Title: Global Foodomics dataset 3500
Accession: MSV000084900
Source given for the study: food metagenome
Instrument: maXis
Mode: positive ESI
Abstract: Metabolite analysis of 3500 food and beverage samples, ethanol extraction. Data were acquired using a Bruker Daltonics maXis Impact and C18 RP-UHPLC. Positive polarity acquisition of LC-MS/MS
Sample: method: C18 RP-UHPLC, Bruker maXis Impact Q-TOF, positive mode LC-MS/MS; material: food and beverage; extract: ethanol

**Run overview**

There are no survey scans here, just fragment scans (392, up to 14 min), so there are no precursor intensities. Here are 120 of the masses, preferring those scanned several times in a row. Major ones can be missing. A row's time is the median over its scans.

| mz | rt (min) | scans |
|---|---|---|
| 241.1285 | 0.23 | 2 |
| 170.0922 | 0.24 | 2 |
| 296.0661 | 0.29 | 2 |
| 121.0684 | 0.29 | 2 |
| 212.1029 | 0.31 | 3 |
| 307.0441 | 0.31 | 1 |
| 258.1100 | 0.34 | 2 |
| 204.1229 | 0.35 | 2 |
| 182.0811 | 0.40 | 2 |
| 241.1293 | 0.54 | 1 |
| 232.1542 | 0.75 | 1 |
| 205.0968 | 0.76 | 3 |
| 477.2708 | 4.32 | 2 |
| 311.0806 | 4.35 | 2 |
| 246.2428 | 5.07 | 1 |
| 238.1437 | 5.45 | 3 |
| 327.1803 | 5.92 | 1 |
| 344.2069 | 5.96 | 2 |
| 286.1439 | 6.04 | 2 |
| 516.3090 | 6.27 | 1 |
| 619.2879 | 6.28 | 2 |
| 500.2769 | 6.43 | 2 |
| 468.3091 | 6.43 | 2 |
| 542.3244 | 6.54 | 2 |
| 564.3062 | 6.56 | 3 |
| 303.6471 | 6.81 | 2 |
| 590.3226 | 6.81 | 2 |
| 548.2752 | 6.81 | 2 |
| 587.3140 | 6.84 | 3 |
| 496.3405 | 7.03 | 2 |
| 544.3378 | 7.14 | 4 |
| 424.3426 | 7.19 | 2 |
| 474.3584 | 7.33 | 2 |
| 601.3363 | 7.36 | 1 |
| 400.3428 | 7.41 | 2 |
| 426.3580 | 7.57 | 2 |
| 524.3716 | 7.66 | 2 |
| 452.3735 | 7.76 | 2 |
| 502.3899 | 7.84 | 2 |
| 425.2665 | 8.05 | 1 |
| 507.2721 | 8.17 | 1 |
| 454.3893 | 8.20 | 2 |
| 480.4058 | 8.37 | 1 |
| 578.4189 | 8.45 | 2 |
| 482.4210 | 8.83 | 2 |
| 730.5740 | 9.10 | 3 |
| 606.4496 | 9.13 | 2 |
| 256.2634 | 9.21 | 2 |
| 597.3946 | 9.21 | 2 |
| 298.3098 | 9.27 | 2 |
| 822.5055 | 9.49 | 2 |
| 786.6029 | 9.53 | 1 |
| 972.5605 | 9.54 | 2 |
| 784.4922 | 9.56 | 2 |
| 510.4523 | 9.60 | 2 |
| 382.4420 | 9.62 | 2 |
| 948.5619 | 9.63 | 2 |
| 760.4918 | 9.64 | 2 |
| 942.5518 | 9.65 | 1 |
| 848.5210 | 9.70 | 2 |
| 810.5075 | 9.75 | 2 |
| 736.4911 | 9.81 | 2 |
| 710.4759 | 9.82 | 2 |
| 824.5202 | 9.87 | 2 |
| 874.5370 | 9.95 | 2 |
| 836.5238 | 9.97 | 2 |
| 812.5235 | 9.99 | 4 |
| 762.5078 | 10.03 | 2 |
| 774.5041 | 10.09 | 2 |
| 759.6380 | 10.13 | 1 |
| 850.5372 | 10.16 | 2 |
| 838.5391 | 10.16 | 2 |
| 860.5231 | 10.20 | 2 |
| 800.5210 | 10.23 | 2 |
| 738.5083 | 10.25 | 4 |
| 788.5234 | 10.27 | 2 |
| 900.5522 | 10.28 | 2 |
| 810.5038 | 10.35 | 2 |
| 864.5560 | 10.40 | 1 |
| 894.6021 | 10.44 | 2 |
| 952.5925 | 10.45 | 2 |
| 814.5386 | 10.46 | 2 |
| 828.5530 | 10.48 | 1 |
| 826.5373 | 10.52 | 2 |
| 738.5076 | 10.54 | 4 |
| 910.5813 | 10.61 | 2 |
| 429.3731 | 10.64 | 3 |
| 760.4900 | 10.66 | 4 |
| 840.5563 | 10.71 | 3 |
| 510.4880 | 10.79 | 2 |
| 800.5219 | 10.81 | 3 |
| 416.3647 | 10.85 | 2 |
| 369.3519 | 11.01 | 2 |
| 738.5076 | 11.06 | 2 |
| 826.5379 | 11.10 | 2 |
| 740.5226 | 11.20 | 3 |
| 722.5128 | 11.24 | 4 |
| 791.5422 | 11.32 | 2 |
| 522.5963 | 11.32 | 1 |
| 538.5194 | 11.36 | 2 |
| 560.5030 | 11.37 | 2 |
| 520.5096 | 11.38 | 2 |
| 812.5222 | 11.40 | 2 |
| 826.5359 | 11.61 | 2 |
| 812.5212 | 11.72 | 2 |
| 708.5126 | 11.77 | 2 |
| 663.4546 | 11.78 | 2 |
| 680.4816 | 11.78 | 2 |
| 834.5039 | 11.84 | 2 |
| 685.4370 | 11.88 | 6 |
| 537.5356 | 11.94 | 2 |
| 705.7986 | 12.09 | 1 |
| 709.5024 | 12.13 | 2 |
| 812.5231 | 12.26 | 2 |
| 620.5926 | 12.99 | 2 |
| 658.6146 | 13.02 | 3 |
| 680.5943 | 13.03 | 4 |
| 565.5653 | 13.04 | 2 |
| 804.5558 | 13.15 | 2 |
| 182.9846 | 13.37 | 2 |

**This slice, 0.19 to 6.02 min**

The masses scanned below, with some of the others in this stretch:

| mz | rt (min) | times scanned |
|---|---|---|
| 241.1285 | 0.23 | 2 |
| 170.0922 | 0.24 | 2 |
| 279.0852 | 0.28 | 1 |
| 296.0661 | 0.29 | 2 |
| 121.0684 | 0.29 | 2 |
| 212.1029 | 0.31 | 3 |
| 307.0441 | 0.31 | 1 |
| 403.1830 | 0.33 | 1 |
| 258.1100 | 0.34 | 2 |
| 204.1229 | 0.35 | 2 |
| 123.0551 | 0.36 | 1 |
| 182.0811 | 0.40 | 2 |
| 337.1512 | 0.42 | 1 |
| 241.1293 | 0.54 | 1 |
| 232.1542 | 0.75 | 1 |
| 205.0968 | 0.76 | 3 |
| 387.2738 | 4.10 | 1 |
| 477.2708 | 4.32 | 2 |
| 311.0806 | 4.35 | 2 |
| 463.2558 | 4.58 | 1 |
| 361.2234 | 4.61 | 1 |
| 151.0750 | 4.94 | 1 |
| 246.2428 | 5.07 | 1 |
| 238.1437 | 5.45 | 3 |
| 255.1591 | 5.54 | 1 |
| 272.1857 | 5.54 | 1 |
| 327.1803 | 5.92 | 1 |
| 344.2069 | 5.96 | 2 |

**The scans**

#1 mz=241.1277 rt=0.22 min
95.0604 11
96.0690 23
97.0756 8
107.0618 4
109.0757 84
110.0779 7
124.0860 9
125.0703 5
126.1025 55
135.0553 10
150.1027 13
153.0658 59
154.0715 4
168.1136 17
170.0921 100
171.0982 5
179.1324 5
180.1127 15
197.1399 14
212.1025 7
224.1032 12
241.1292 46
By mass alone: 170.0921 C7H12N3O2+, 153.0658 C7H9N2O2+, 126.1025 C6H12N3+, 124.0860 C6H10N3+, 109.0757 C6H9N2+, 97.0756 C5H9N2+, 95.0604 C5H7N2+.

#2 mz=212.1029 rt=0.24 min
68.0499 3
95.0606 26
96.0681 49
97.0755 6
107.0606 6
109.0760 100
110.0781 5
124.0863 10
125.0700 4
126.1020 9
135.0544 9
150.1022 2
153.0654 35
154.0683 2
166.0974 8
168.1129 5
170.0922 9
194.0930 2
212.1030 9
[M+H]+ of C9H13N3O3, probably N-Acetyl-3-methylhistidine, CC(=O)NC(Cc1cncn1C)C(=O)O. (p = 0.78).
Peaks:
  212.1030: C9H14N3O3+ precursor
  170.0922: C7H12N3O2+
  168.1129: C8H14N3O+
  166.0974: C8H12N3O+
  153.0654: C7H9N2O2+ (*C(Cc1cncn1C)C(=O)O)
  135.0544: C7H7N2O+
  126.1020: C6H12N3+
  124.0863: C6H10N3+
  109.0760: C6H9N2+
  107.0606: C6H7N2+
  97.0755: C5H9N2+ (*Cc1cncn1C)
  95.0606: C5H7N2+ (*Cc1cncn1C)
Candidates for C9H13N3O3 [M+H]+, with the chance of each:
  N-Acetyl-3-methylhistidine, CC(=O)NC(Cc1cncn1C)C(=O)O (0.78)
  N-Acetyl-1-methyl-histidine, CC(=O)NC(Cc1cn(C)cn1)C(=O)O (0.03)
  none of these (0.19)

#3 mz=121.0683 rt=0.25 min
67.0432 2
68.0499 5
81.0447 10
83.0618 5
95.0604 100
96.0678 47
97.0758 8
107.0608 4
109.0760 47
Not annotated.

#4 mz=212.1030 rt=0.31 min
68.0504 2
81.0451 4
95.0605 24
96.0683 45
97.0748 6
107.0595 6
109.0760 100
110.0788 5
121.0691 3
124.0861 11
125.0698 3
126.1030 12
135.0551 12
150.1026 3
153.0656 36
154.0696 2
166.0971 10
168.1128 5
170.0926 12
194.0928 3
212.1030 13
[M+H]+ of C9H13N3O3, probably N-Acetyl-3-methylhistidine, CC(=O)NC(Cc1cncn1C)C(=O)O. (p = 0.78).
Peaks:
  212.1030: C9H14N3O3+ precursor
  170.0926: C7H12N3O2+
  168.1128: C8H14N3O+
  166.0971: C8H12N3O+
  153.0656: C7H9N2O2+ (*C(Cc1cncn1C)C(=O)O)
  135.0551: C7H7N2O+
  126.1030: C6H12N3+
  124.0861: C6H10N3+
  109.0760: C6H9N2+
  107.0595: C6H7N2+
  95.0605: C5H7N2+ (*Cc1cncn1C)
Candidates for C9H13N3O3 [M+H]+, with the chance of each:
  N-Acetyl-3-methylhistidine, CC(=O)NC(Cc1cncn1C)C(=O)O (0.78)
  N-Acetyl-1-methyl-histidine, CC(=O)NC(Cc1cn(C)cn1)C(=O)O (0.03)
  none of these (0.19)

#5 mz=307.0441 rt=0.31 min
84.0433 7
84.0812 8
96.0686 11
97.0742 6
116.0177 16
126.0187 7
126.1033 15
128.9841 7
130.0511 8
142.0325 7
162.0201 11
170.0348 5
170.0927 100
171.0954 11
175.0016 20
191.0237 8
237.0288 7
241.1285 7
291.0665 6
Best ion formula, uncertain: C10H12KN4O5+. Another ion of the same compound would help confirm this. (p = 0.62).
Peaks:
  175.0016: C5H4KN4O+
  170.0927: C7H12N3O2+
  126.0187: C5H4NO3+
  84.0812: C5H10N+

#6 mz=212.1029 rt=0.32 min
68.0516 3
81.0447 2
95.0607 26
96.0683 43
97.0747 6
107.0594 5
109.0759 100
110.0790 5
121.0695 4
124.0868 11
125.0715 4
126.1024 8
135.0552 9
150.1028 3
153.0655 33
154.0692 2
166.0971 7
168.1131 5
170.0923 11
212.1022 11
[M+H]+ of C9H13N3O3, probably N-Acetyl-3-methylhistidine, CC(=O)NC(Cc1cncn1C)C(=O)O. (p = 0.78).
Peaks:
  212.1022: C9H14N3O3+ precursor
  170.0923: C7H12N3O2+
  168.1131: C8H14N3O+
  166.0971: C8H12N3O+
  153.0655: C7H9N2O2+ (*C(Cc1cncn1C)C(=O)O)
  135.0552: C7H7N2O+
  126.1024: C6H12N3+
  124.0868: C6H10N3+
  109.0759: C6H9N2+
  107.0594: C6H7N2+
  95.0607: C5H7N2+ (*Cc1cncn1C)
Candidates for C9H13N3O3 [M+H]+, with the chance of each:
  N-Acetyl-3-methylhistidine, CC(=O)NC(Cc1cncn1C)C(=O)O (0.78)
  N-Acetyl-1-methyl-histidine, CC(=O)NC(Cc1cn(C)cn1)C(=O)O (0.03)
  none of these (0.19)

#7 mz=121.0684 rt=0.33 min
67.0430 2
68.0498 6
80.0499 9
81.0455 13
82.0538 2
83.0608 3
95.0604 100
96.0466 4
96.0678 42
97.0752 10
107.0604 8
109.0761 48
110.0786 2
Not annotated.

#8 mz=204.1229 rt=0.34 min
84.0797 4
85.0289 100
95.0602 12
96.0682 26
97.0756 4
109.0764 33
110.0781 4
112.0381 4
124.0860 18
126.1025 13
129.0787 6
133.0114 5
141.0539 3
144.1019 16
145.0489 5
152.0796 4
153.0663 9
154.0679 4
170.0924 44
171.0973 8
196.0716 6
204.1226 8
Ion formula C9H18NO4+; adduct and structure open.

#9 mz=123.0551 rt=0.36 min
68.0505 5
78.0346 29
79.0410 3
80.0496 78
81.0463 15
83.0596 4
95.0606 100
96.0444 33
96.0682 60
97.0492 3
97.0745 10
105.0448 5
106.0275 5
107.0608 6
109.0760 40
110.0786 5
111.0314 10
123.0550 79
[M+H]+ of C6H6N2O, probably Nicotinamide, NC(=O)c1cccnc1. (p = 0.74).
Peaks:
  123.0550: C6H7N2O+ precursor
  105.0448: C6H5N2+
  96.0444: C5H6NO+
  95.0606: C5H7N2+
  80.0496: C5H6N+
  78.0346: C5H4N+
Candidates for C6H6N2O [M+H]+, with the chance of each:
  Nicotinamide, NC(=O)c1cccnc1 (0.74)
  1,4-dihydrofuro[3,4-b]pyrrol-6-imine, N=C1OCc2cc[nH]c21 (0.08)
  Isonicotinamide, NC(=O)c1ccncc1 (0.06)
  4H-furo[3,2-b]pyrrol-2-amine, Nc1cc2[nH]ccc2o1 (0.03)
  none of these (0.09)

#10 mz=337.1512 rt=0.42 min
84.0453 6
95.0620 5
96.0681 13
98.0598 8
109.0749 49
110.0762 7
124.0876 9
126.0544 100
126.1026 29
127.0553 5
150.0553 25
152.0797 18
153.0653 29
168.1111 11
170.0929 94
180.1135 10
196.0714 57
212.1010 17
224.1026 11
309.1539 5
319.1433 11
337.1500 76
C15H21N4O5+; most likely C15H20N4O5 as [M+H]+. No structure assigned. (p = 0.87). Class: Carboxylic acids and derivatives.
Peaks:
  337.1500: C15H21N4O5+ precursor
  309.1539: C14H21N4O4+
  224.1026: C10H14N3O3+
  196.0714: C8H10N3O3+
  180.1135: C9H14N3O+
  170.0929: C7H12N3O2+
  153.0653: C7H9N2O2+
  150.0553: C8H8NO2+
  126.1026: C6H12N3+
  126.0544: C6H8NO2+
  124.0876: C6H10N3+
  109.0749: C6H9N2+
  98.0598: C5H8NO+

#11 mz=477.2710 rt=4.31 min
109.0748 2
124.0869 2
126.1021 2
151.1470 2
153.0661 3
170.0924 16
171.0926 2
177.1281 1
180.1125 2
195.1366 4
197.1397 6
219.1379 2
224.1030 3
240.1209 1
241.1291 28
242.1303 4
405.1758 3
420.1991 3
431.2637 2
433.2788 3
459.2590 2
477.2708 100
C24H37N4O6+; most likely C24H36N4O6 as [M+H]+. No structure assigned. (p = 0.72).
Peaks:
  477.2708: C24H37N4O6+ precursor
  459.2590: C24H35N4O5+
  433.2788: C23H37N4O4+
  431.2637: C23H35N4O4+
  405.1758: C19H25N4O6+
  241.1291: C10H17N4O3+
  224.1030: C10H14N3O3+
  219.1379: C14H19O2+
  197.1397: C9H17N4O+
  195.1366: C10H17N3O+•
  180.1125: C9H14N3O+
  177.1281: C12H17O+
  170.0924: C7H12N3O2+
  153.0661: C7H9N2O2+
  151.1470: C11H19+
  126.1021: C6H12N3+
  124.0869: C6H10N3+

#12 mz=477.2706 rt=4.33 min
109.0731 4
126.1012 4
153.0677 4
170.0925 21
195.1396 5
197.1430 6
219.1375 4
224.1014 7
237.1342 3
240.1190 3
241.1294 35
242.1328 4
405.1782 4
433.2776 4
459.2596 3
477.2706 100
C24H37N4O6+; most likely C24H36N4O6 as [M+H]+. No structure assigned. (p = 0.74).
Peaks:
  477.2706: C24H37N4O6+ precursor
  459.2596: C24H35N4O5+
  405.1782: C19H25N4O6+
  241.1294: C10H17N4O3+
  240.1190: C7H18N3O6+
  237.1342: C11H17N4O2+
  219.1375: C14H19O2+
  170.0925: C7H12N3O2+

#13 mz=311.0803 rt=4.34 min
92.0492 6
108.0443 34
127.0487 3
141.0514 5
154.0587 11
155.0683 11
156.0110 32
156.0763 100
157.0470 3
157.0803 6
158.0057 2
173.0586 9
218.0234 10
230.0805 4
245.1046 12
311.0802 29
[M+H]+ of C12H14N4O4S, probably Sulfadimethoxine, COc1cc(NS(=O)(=O)c2ccc(N)cc2)nc(OC)n1. (p = 0.79).
Peaks:
  311.0802: C12H15N4O4S+ precursor
  218.0234: C6H8N3O4S+ (*S(=O)(=O)Nc1cc(OC)nc(OC)n1)
  156.0763: C6H10N3O2+ (*Nc1cc(OC)nc(OC)n1)
  156.0110: C6H6NO2S+ (*S(=O)(=O)c1ccc(N)cc1)
  155.0683: C6H9N3O2+•
  108.0443: C6H6NO+
  92.0492: C6H6N+ (*c1ccc(N)cc1)
Candidates for C12H14N4O4S [M+H]+, with the chance of each:
  Sulfadimethoxine, COc1cc(NS(=O)(=O)c2ccc(N)cc2)nc(OC)n1 (0.79)
  sulphamoprine, COc1cc(OC)nc(NS(=O)(=O)c2ccc(N)cc2)n1 (0.09)
  Sulfadoxine, COc1ncnc(NS(=O)(=O)c2ccc(N)cc2)c1OC (0.05)
  none of these (0.07)

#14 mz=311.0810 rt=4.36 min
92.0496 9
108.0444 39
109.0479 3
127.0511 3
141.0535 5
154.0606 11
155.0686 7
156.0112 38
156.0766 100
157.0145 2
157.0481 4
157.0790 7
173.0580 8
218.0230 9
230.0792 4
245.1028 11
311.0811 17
[M+H]+ of C12H14N4O4S, probably Sulfadimethoxine, COc1cc(NS(=O)(=O)c2ccc(N)cc2)nc(OC)n1. (p = 0.79). Class: Benzene and substituted derivatives.
Peaks:
  311.0811: C12H15N4O4S+ precursor
  245.1028: C12H13N4O2+
  218.0230: C6H8N3O4S+ (*S(=O)(=O)Nc1cc(OC)nc(OC)n1)
  156.0766: C6H10N3O2+ (*Nc1cc(OC)nc(OC)n1)
  156.0112: C6H6NO2S+ (*S(=O)(=O)c1ccc(N)cc1)
  154.0606: C6H8N3O2+ (*Nc1cc(OC)nc(OC)n1)
  141.0535: C7H9O3+
  108.0444: C6H6NO+
  92.0496: C6H6N+ (*c1ccc(N)cc1)
Candidates for C12H14N4O4S [M+H]+, with the chance of each:
  Sulfadimethoxine, COc1cc(NS(=O)(=O)c2ccc(N)cc2)nc(OC)n1 (0.79)
  sulphamoprine, COc1cc(OC)nc(NS(=O)(=O)c2ccc(N)cc2)n1 (0.09)
  Sulfadoxine, COc1ncnc(NS(=O)(=O)c2ccc(N)cc2)c1OC (0.05)
  none of these (0.07)

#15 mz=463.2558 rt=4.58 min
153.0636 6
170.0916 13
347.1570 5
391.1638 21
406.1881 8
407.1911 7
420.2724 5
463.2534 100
Losses from the precursor: C4H8 to 407.1911. By mass alone: 170.0916 C7H12N3O2+.

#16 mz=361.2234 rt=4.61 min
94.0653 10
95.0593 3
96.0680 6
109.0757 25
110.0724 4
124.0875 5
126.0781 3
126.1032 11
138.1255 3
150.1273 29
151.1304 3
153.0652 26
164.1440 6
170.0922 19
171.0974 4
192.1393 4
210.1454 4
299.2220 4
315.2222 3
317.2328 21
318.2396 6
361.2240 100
Tentative formulas, best first: C19H29N4O3+ 0.34. Losses from the precursor: CO2 to 317.2328. By mass alone: 170.0922 C7H12N3O2+, 164.1440 C11H18N+, 150.1273 C10H16N+, 109.0757 C6H9N2+, 94.0653 C6H8N+.

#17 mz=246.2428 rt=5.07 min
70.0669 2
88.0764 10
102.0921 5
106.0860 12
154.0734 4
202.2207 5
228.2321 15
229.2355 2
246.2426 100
Ion formula C14H32NO2+; adduct and structure open. A better scan would help confirm this. (p = 0.98).
Peaks:
  246.2426: C14H32NO2+ precursor
  228.2321: C14H30NO+
  106.0860: C4H12NO2+
  102.0921: C5H12NO+
  88.0764: C4H10NO+
Candidates, with the chance of each:
  2-[decyl(2-hydroxyethyl)amino]ethanol, CCCCCCCCCCN(CCO)CCO as [M+H]+ (0.09)
  Myristic acid, CCCCCCCCCCCCCC(=O)O as [M+NH4]+ (0.06)
  none of these (0.85)

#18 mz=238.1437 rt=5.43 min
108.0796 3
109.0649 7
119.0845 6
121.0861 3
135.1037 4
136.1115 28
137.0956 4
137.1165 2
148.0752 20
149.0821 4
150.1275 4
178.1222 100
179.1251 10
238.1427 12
C13H20NO3+; most likely C13H19NO3 as [M+H]+. No structure assigned. (p = 0.86).
Peaks:
  238.1427: C13H20NO3+ precursor
  178.1222: C11H16NO+
  150.1275: C10H16N+
  148.0752: C9H10NO+
  137.0956: C9H13O+
  136.1115: C9H14N+
  119.0845: C9H11+
  109.0649: C7H9O+

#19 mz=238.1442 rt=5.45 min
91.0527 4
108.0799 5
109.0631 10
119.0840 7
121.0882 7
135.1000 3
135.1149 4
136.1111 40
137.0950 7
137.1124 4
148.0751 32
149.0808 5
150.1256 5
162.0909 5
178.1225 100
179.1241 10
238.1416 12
C13H20NO3+; most likely C13H19NO3 as [M+H]+. No structure assigned. A better scan would help confirm this. (p = 0.83).
Peaks:
  238.1416: C13H20NO3+ precursor
  178.1225: C11H16NO+
  162.0909: C10H12NO+
  148.0751: C9H10NO+
  137.0950: C9H13O+
  136.1111: C9H14N+
  108.0799: C7H10N+

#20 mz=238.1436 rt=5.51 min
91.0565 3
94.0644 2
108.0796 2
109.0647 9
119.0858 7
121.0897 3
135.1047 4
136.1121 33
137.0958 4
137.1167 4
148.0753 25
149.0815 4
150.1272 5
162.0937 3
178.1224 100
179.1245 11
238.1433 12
C13H20NO3+; most likely C13H19NO3 as [M+H]+. No structure assigned. (p = 0.88).
Peaks:
  238.1433: C13H20NO3+ precursor
  178.1224: C11H16NO+
  150.1272: C10H16N+
  148.0753: C9H10NO+
  137.0958: C9H13O+
  136.1121: C9H14N+
  119.0858: C9H11+
  109.0647: C7H9O+

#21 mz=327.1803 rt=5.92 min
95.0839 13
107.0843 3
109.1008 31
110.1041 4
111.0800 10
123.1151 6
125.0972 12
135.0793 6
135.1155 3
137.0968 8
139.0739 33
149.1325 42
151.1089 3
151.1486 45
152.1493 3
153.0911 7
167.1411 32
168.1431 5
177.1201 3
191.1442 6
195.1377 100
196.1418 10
Losses from the precursor: C5H8O4 to 195.1377, C6H8O6 to 151.1486. By mass alone: 151.1486 C11H19+, 149.1325 C11H17+, 109.1008 C8H13+.

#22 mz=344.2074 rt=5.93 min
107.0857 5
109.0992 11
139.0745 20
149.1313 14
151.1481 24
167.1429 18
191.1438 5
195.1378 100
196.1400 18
Best ion formula, uncertain: C17H30NO6+. (p = 0.62).
Peaks:
  195.1378: C12H19O2+
  191.1438: C13H19O+
  167.1429: C11H19O+
  151.1481: C11H19+
  149.1313: C11H17+
  139.0745: C8H11O2+
  107.0857: C8H11+

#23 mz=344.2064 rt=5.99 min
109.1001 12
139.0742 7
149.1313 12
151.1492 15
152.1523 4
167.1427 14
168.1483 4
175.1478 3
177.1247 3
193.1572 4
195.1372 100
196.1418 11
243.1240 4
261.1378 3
Best ion formula, uncertain: C17H30NO6+. (p = 0.62).
Peaks:
  195.1372: C12H19O2+
  167.1427: C11H19O+
  149.1313: C11H17+
  109.1001: C8H13+

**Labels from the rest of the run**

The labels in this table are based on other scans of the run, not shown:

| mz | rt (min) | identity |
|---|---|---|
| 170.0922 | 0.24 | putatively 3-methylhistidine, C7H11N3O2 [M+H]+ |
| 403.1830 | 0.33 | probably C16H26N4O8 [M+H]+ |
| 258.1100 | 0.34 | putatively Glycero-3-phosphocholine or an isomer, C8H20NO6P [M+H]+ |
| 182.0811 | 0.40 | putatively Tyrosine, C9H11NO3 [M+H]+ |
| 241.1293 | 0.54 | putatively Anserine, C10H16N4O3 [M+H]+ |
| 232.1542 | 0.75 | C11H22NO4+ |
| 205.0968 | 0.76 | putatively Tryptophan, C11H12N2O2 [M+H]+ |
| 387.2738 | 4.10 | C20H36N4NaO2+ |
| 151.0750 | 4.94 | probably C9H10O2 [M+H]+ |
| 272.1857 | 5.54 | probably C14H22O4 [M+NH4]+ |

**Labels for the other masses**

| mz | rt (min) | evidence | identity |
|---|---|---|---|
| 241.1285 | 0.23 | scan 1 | unknown |
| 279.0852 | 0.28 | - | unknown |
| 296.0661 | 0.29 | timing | probably [M+K]+ of the molecule that gives 258.1100 (putatively Glycero-3-phosphocholine or an isomer) |
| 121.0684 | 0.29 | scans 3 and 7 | unknown |
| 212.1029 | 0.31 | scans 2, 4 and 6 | likely N-Acetyl-3-methylhistidine, C9H13N3O3 [M+H]+ |
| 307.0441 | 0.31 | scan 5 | tentatively C10H12KN4O5+ |
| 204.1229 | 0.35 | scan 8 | probably C9H18NO4+ |
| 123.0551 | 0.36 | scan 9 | likely Nicotinamide, C6H6N2O [M+H]+ |
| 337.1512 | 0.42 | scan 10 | probably C15H20N4O5 [M+H]+ |
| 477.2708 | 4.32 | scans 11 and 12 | probably C24H36N4O6 [M+H]+ |
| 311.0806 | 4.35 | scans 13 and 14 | likely Sulfadimethoxine, C12H14N4O4S [M+H]+, often an added standard |
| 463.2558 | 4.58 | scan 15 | unknown |
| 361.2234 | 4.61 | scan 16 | unknown |
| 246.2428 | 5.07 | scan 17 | probably C14H32NO2+ |
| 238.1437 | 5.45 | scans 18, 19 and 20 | probably C13H19NO3 [M+H]+ |
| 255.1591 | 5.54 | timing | probably [M+H]+ of the molecule that gives 272.1857 (C14H22O4) |
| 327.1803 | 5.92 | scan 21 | unknown |
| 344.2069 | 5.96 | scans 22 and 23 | tentatively C17H30NO6+ |

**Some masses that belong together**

- At 0.34 min, 2 masses probably come from one molecule, putatively Glycero-3-phosphocholine or an isomer (C8H20NO6P): 258.1100 [M+H]+ and 296.0661 [M+K]+.
- At 5.54 min, 2 masses probably come from one molecule, C14H22O4: 272.1857 [M+NH4]+ and 255.1591 [M+H]+.